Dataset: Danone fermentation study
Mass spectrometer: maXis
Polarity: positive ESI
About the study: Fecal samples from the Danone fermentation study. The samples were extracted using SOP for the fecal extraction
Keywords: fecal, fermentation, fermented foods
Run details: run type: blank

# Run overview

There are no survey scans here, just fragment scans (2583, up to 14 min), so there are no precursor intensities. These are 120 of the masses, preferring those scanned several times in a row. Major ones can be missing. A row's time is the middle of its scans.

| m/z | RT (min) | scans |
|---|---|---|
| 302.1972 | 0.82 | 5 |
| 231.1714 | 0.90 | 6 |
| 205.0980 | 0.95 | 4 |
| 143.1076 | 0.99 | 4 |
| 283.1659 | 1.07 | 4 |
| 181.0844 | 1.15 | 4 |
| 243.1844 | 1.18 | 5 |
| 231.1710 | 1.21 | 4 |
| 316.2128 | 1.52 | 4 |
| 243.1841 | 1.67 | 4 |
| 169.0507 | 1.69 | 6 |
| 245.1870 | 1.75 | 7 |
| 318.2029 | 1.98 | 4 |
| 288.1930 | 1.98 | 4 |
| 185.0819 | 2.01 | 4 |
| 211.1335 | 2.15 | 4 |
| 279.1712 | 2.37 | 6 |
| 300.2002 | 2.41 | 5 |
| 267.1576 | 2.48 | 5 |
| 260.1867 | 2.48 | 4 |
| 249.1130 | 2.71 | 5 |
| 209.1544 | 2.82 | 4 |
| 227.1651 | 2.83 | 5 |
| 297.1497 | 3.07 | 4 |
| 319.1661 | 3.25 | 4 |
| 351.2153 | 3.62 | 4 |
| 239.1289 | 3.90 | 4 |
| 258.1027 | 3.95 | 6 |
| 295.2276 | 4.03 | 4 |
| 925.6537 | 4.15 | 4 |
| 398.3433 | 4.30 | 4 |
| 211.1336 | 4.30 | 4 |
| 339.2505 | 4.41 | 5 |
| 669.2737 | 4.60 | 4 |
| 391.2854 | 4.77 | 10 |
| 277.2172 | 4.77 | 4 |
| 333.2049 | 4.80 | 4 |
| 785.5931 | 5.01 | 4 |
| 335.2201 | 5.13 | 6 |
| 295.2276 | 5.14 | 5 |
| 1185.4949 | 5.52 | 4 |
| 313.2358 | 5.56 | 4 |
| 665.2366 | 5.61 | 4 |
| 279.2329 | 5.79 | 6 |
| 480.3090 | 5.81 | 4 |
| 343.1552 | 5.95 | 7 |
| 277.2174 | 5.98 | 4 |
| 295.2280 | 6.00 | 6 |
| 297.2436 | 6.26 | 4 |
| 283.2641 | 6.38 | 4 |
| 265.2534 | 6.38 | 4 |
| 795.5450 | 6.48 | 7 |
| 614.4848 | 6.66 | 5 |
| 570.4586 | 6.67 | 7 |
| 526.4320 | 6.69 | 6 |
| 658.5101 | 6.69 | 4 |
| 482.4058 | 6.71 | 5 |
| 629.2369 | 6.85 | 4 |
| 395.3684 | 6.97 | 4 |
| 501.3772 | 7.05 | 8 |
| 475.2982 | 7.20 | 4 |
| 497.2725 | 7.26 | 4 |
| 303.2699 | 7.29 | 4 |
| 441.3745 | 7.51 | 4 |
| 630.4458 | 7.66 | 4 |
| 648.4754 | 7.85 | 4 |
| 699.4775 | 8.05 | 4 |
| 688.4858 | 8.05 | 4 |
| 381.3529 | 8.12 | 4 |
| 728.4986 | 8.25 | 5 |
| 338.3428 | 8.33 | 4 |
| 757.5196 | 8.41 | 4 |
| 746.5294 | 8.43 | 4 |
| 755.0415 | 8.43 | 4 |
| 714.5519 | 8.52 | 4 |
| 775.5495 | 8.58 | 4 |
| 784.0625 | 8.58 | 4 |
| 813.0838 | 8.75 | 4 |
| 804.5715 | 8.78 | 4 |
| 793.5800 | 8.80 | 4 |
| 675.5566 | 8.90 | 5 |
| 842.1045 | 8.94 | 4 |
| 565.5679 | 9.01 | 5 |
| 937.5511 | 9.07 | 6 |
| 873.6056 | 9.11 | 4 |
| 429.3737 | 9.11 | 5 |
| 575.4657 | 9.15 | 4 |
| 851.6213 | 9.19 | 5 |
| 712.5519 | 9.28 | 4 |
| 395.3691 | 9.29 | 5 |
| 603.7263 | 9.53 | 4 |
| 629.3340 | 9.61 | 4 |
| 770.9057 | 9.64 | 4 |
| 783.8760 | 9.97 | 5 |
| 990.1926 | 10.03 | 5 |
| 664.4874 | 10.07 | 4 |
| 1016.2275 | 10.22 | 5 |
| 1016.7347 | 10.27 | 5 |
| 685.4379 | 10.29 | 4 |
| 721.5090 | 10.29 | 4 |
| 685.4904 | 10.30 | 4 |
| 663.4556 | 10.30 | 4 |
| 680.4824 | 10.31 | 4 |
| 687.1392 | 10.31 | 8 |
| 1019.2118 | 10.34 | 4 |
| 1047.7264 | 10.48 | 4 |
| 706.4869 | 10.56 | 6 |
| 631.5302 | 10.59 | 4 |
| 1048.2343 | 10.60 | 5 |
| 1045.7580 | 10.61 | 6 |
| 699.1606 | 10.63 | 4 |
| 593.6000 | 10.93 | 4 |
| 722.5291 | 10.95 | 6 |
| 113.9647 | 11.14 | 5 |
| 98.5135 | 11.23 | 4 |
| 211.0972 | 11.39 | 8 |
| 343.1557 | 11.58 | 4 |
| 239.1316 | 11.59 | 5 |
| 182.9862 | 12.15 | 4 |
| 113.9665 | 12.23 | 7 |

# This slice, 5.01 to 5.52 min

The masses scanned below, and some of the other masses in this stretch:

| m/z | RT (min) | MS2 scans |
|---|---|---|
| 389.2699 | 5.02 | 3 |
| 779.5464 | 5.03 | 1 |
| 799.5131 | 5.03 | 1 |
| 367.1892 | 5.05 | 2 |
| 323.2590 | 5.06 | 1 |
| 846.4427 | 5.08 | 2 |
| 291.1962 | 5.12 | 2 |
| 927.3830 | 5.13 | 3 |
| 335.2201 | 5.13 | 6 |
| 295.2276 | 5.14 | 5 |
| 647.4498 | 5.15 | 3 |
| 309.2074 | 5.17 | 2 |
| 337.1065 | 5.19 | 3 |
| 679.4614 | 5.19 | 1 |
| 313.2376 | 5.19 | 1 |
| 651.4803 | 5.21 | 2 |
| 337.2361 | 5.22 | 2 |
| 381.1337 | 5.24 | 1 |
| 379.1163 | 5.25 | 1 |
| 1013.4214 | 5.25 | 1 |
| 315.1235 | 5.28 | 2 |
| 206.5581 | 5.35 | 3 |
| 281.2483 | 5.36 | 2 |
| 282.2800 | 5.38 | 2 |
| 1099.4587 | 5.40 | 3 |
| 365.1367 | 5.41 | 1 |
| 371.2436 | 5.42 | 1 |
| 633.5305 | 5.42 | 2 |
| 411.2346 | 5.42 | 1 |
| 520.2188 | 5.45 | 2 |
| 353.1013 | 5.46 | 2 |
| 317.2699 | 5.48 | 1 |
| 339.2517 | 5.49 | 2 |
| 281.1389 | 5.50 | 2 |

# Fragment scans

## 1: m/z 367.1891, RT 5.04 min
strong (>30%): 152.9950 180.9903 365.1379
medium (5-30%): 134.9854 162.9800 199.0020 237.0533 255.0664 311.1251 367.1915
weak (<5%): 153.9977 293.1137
Likely formula C16H31O7P ([M+H]+, ion C16H32O7P+). Class: Organic phosphonic acids and derivatives.
Candidates for C16H31O7P [M+H]+, with the chance of each:
  CCCCOC(=O)CC(C(=O)O)P(=O)(OCCCC)OCCCC (in silico) 0.07
  CCCCOC(=O)CC(C(=O)OCCCC)P(=O)(OCC)OCC (in silico) 0.05
  other 0.88
Peak formulas, by exact mass:
  m/z 367.1915 C16H32O7P+ precursor
  m/z 311.1251 C12H24O7P+ loss of C4H8
  m/z 237.0533 C8H14O6P+
  m/z 199.0020 C4H8O7P+
  m/z 180.9903 C4H6O6P+
  m/z 162.9800 C4H4O5P+
  m/z 152.9950 C3H6O5P+
  m/z 134.9854 C3H4O4P+

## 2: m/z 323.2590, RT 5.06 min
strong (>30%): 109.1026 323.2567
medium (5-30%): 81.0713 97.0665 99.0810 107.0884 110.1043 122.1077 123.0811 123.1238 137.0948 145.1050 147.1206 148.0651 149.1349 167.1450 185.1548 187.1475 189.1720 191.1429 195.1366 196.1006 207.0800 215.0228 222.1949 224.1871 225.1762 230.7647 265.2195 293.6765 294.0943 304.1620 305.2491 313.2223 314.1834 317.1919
Neutral losses: H2O to 305.2491. Tentative formulas, best first: C20H35O3+ 0.91. The first would be C20H34O3 as [M+H]+. Under C20H35O3+: peaks explained: 305.2491 C20H33O2+, 265.2195 C17H29O2+, 191.1429 C13H19O+, 185.1548 C11H21O2+, 167.1450 C11H19O+, 123.0811 C8H11O+, 109.1026 C8H13+, 99.0810 C6H11O+, 81.0713 C6H9+. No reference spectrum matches.

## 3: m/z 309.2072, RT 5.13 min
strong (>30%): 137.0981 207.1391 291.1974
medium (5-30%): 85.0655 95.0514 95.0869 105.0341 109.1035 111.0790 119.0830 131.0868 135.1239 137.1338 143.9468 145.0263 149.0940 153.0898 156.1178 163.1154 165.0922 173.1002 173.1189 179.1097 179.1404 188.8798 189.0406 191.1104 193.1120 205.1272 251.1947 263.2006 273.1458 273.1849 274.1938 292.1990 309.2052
The ion is C18H29O4+.
Peak formulas, by exact mass:
  m/z 309.2052 C18H29O4+ precursor
  m/z 291.1974 C18H27O3+ loss of H2O
  m/z 273.1849 C18H25O2+ loss of 2 H2O
  m/z 263.2006 C17H27O2+ loss of CH2O2
  m/z 207.1391 C13H19O2+
  m/z 173.1189 C9H17O3+
  m/z 165.0922 C10H13O2+
  m/z 137.1338 C10H17+
  m/z 131.0868 C10H11+
  m/z 105.0341 C7H5O+
  m/z 95.0869 C7H11+
  m/z 85.0655 C5H9O+

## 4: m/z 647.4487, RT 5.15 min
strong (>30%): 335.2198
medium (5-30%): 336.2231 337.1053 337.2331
The ion is C36H64NaO8+.
Peak formulas, by exact mass:
  m/z 335.2198 C18H32NaO4+

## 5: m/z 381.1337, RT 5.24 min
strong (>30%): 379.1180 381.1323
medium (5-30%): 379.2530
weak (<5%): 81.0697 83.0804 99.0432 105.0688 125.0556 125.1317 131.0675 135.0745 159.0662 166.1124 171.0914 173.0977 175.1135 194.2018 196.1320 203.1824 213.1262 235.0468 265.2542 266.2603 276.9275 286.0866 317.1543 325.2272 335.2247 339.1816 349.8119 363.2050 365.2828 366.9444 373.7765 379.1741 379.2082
Ion formula probably C20H22NaO6+. A better scan would help confirm this.

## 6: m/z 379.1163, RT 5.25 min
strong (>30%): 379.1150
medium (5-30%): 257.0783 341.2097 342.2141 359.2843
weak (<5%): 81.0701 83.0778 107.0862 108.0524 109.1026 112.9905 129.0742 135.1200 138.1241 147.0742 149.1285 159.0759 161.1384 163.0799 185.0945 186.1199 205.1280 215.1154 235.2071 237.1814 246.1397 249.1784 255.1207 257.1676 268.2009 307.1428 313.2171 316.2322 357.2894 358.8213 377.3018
Ion formula probably C20H20NaO6+.

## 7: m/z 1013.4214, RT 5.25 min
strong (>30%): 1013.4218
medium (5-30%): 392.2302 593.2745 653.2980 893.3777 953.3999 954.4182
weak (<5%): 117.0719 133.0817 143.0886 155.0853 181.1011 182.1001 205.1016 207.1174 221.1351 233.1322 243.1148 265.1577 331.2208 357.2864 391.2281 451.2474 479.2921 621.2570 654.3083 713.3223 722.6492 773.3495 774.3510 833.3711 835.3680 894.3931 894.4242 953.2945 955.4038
Ion formula probably C46H70NaO23+. A better scan would help confirm this.
Peak formulas, by exact mass:
  m/z 1013.4218 C46H70NaO23+ precursor
  m/z 953.3999 C44H66NaO21+ loss of C2H4O2
  m/z 893.3777 C42H62NaO19+
  m/z 835.3680 C38H59O20+
  m/z 593.2745 C32H42NaO9+
  m/z 479.2921 C32H40NaO2+
  m/z 265.1577 C17H22NaO+
  m/z 221.1351 C17H17+
  m/z 207.1174 C16H15+
  m/z 205.1016 C16H13+
  m/z 181.1011 C14H13+
  m/z 155.0853 C12H11+

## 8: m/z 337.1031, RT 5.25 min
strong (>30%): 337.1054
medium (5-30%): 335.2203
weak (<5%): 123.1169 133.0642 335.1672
Ion formula probably C18H18NaO5+. Another ion of the same compound would help confirm this.

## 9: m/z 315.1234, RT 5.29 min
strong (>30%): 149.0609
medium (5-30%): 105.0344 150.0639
Tentatively Diethylene glycol dibenzoate, O=C(OCCOCCOC(=O)c1ccccc1)c1ccccc1 (C18H18O5, [M+H]+).
Candidates for C18H18O5 [M+H]+, with the chance of each:
  Diethylene glycol dibenzoate, O=C(OCCOCCOC(=O)c1ccccc1)c1ccccc1 0.62
  other 0.38
Peak formulas, by exact mass:
  m/z 149.0609 C9H9O2+
  m/z 105.0344 C7H5O+

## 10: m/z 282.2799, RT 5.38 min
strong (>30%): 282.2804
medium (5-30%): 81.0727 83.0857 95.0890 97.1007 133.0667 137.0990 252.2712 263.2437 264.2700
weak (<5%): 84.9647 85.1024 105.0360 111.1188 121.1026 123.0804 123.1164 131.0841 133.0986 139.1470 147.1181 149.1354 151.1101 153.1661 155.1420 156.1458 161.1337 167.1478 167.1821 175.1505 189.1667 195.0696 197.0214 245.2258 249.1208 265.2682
The ion is C18H36NO+.

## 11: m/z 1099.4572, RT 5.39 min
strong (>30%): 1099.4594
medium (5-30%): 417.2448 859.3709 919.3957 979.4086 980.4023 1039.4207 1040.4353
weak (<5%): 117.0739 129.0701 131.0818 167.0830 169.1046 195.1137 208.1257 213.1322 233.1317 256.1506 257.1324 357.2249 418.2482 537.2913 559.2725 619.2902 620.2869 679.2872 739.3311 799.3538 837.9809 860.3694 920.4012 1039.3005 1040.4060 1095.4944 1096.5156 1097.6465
Neutral losses: C6H12O6 to 919.3957. Small ions: 131.0818 C5H11N2O2+, 129.0701 C10H9+. Formula: undetermined. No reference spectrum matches.

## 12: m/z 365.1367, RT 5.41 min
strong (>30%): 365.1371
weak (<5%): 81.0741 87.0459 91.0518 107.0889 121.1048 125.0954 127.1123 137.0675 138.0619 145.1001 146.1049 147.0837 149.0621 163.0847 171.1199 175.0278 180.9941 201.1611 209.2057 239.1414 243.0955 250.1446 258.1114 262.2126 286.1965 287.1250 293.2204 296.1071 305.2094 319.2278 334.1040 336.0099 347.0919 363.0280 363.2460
Ion formula probably C20H22NaO5+. A better scan would help confirm this.

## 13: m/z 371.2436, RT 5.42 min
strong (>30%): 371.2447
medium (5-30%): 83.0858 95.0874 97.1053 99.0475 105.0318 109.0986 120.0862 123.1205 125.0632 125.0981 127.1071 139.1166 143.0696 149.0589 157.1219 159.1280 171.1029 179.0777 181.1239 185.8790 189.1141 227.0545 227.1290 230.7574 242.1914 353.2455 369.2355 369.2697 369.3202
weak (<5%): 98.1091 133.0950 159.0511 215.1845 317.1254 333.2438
Ion formula probably C20H35O6+.

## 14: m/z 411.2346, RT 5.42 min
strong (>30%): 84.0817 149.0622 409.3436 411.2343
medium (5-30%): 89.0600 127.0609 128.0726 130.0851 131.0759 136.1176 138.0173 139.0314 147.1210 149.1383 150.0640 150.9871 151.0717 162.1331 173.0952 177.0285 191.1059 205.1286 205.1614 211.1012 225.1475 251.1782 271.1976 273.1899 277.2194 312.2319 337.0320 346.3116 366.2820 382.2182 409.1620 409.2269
Small ions: 89.0600 C4H9O2+, 84.0817 C5H10N+. Possible markers: 84.0817 (lysine or pipecolate immonium). Formula: undetermined. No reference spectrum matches.

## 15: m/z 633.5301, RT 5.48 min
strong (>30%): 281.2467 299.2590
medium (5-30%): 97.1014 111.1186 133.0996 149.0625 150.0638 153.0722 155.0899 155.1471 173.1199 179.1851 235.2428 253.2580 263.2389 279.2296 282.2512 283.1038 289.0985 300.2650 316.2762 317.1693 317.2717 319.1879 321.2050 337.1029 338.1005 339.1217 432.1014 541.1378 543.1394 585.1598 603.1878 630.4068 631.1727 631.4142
The ion is C36H73O8+. A better scan would help confirm this.

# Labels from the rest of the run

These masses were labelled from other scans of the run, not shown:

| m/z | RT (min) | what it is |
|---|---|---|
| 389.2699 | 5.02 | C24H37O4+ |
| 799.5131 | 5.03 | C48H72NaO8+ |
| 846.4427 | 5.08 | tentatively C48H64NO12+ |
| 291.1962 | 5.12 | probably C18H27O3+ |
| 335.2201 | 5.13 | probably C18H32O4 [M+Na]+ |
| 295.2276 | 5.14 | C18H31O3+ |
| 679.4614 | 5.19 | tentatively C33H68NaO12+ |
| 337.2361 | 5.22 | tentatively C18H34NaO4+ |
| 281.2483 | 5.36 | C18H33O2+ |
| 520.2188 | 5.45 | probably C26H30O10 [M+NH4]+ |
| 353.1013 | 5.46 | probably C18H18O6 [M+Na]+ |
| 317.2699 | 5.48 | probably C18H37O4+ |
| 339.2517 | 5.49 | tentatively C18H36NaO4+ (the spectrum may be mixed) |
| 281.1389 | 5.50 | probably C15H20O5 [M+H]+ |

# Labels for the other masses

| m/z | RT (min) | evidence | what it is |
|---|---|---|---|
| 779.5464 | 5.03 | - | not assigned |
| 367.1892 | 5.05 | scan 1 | probably C16H31O7P [M+H]+ |
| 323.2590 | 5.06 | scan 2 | not assigned |
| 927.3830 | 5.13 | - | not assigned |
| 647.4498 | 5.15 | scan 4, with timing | probably [2M+Na]+ of the molecule that gives 335.2201 (C18H32O4) |
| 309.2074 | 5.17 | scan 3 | C18H29O4+ |
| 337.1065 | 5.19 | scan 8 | tentatively C18H18NaO5+ |
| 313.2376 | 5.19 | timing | probably [M+H]+ of the molecule that gives 335.2201 (C18H32O4) |
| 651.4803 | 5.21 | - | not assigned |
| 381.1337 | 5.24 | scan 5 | tentatively C20H22NaO6+ |
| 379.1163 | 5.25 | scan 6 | tentatively C20H20NaO6+ |
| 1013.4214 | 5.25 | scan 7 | tentatively C46H70NaO23+ |
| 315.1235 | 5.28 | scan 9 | tentatively Diethylene glycol dibenzoate, C18H18O5 [M+H]+, usually a lab contaminant |
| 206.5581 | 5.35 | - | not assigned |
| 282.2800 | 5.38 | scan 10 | probably C18H36NO+ |
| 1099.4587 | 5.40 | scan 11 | not assigned |
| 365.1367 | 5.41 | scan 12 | tentatively C20H22NaO5+ |
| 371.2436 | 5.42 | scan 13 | tentatively C20H35O6+ |
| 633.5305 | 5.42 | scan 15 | probably C36H73O8+ |
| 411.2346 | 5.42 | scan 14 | not assigned |

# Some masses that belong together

- At 5.13 min, 3 masses probably come from one molecule, C18H32O4: 335.2201 [M+Na]+, 313.2376 [M+H]+ and 647.4498 [2M+Na]+.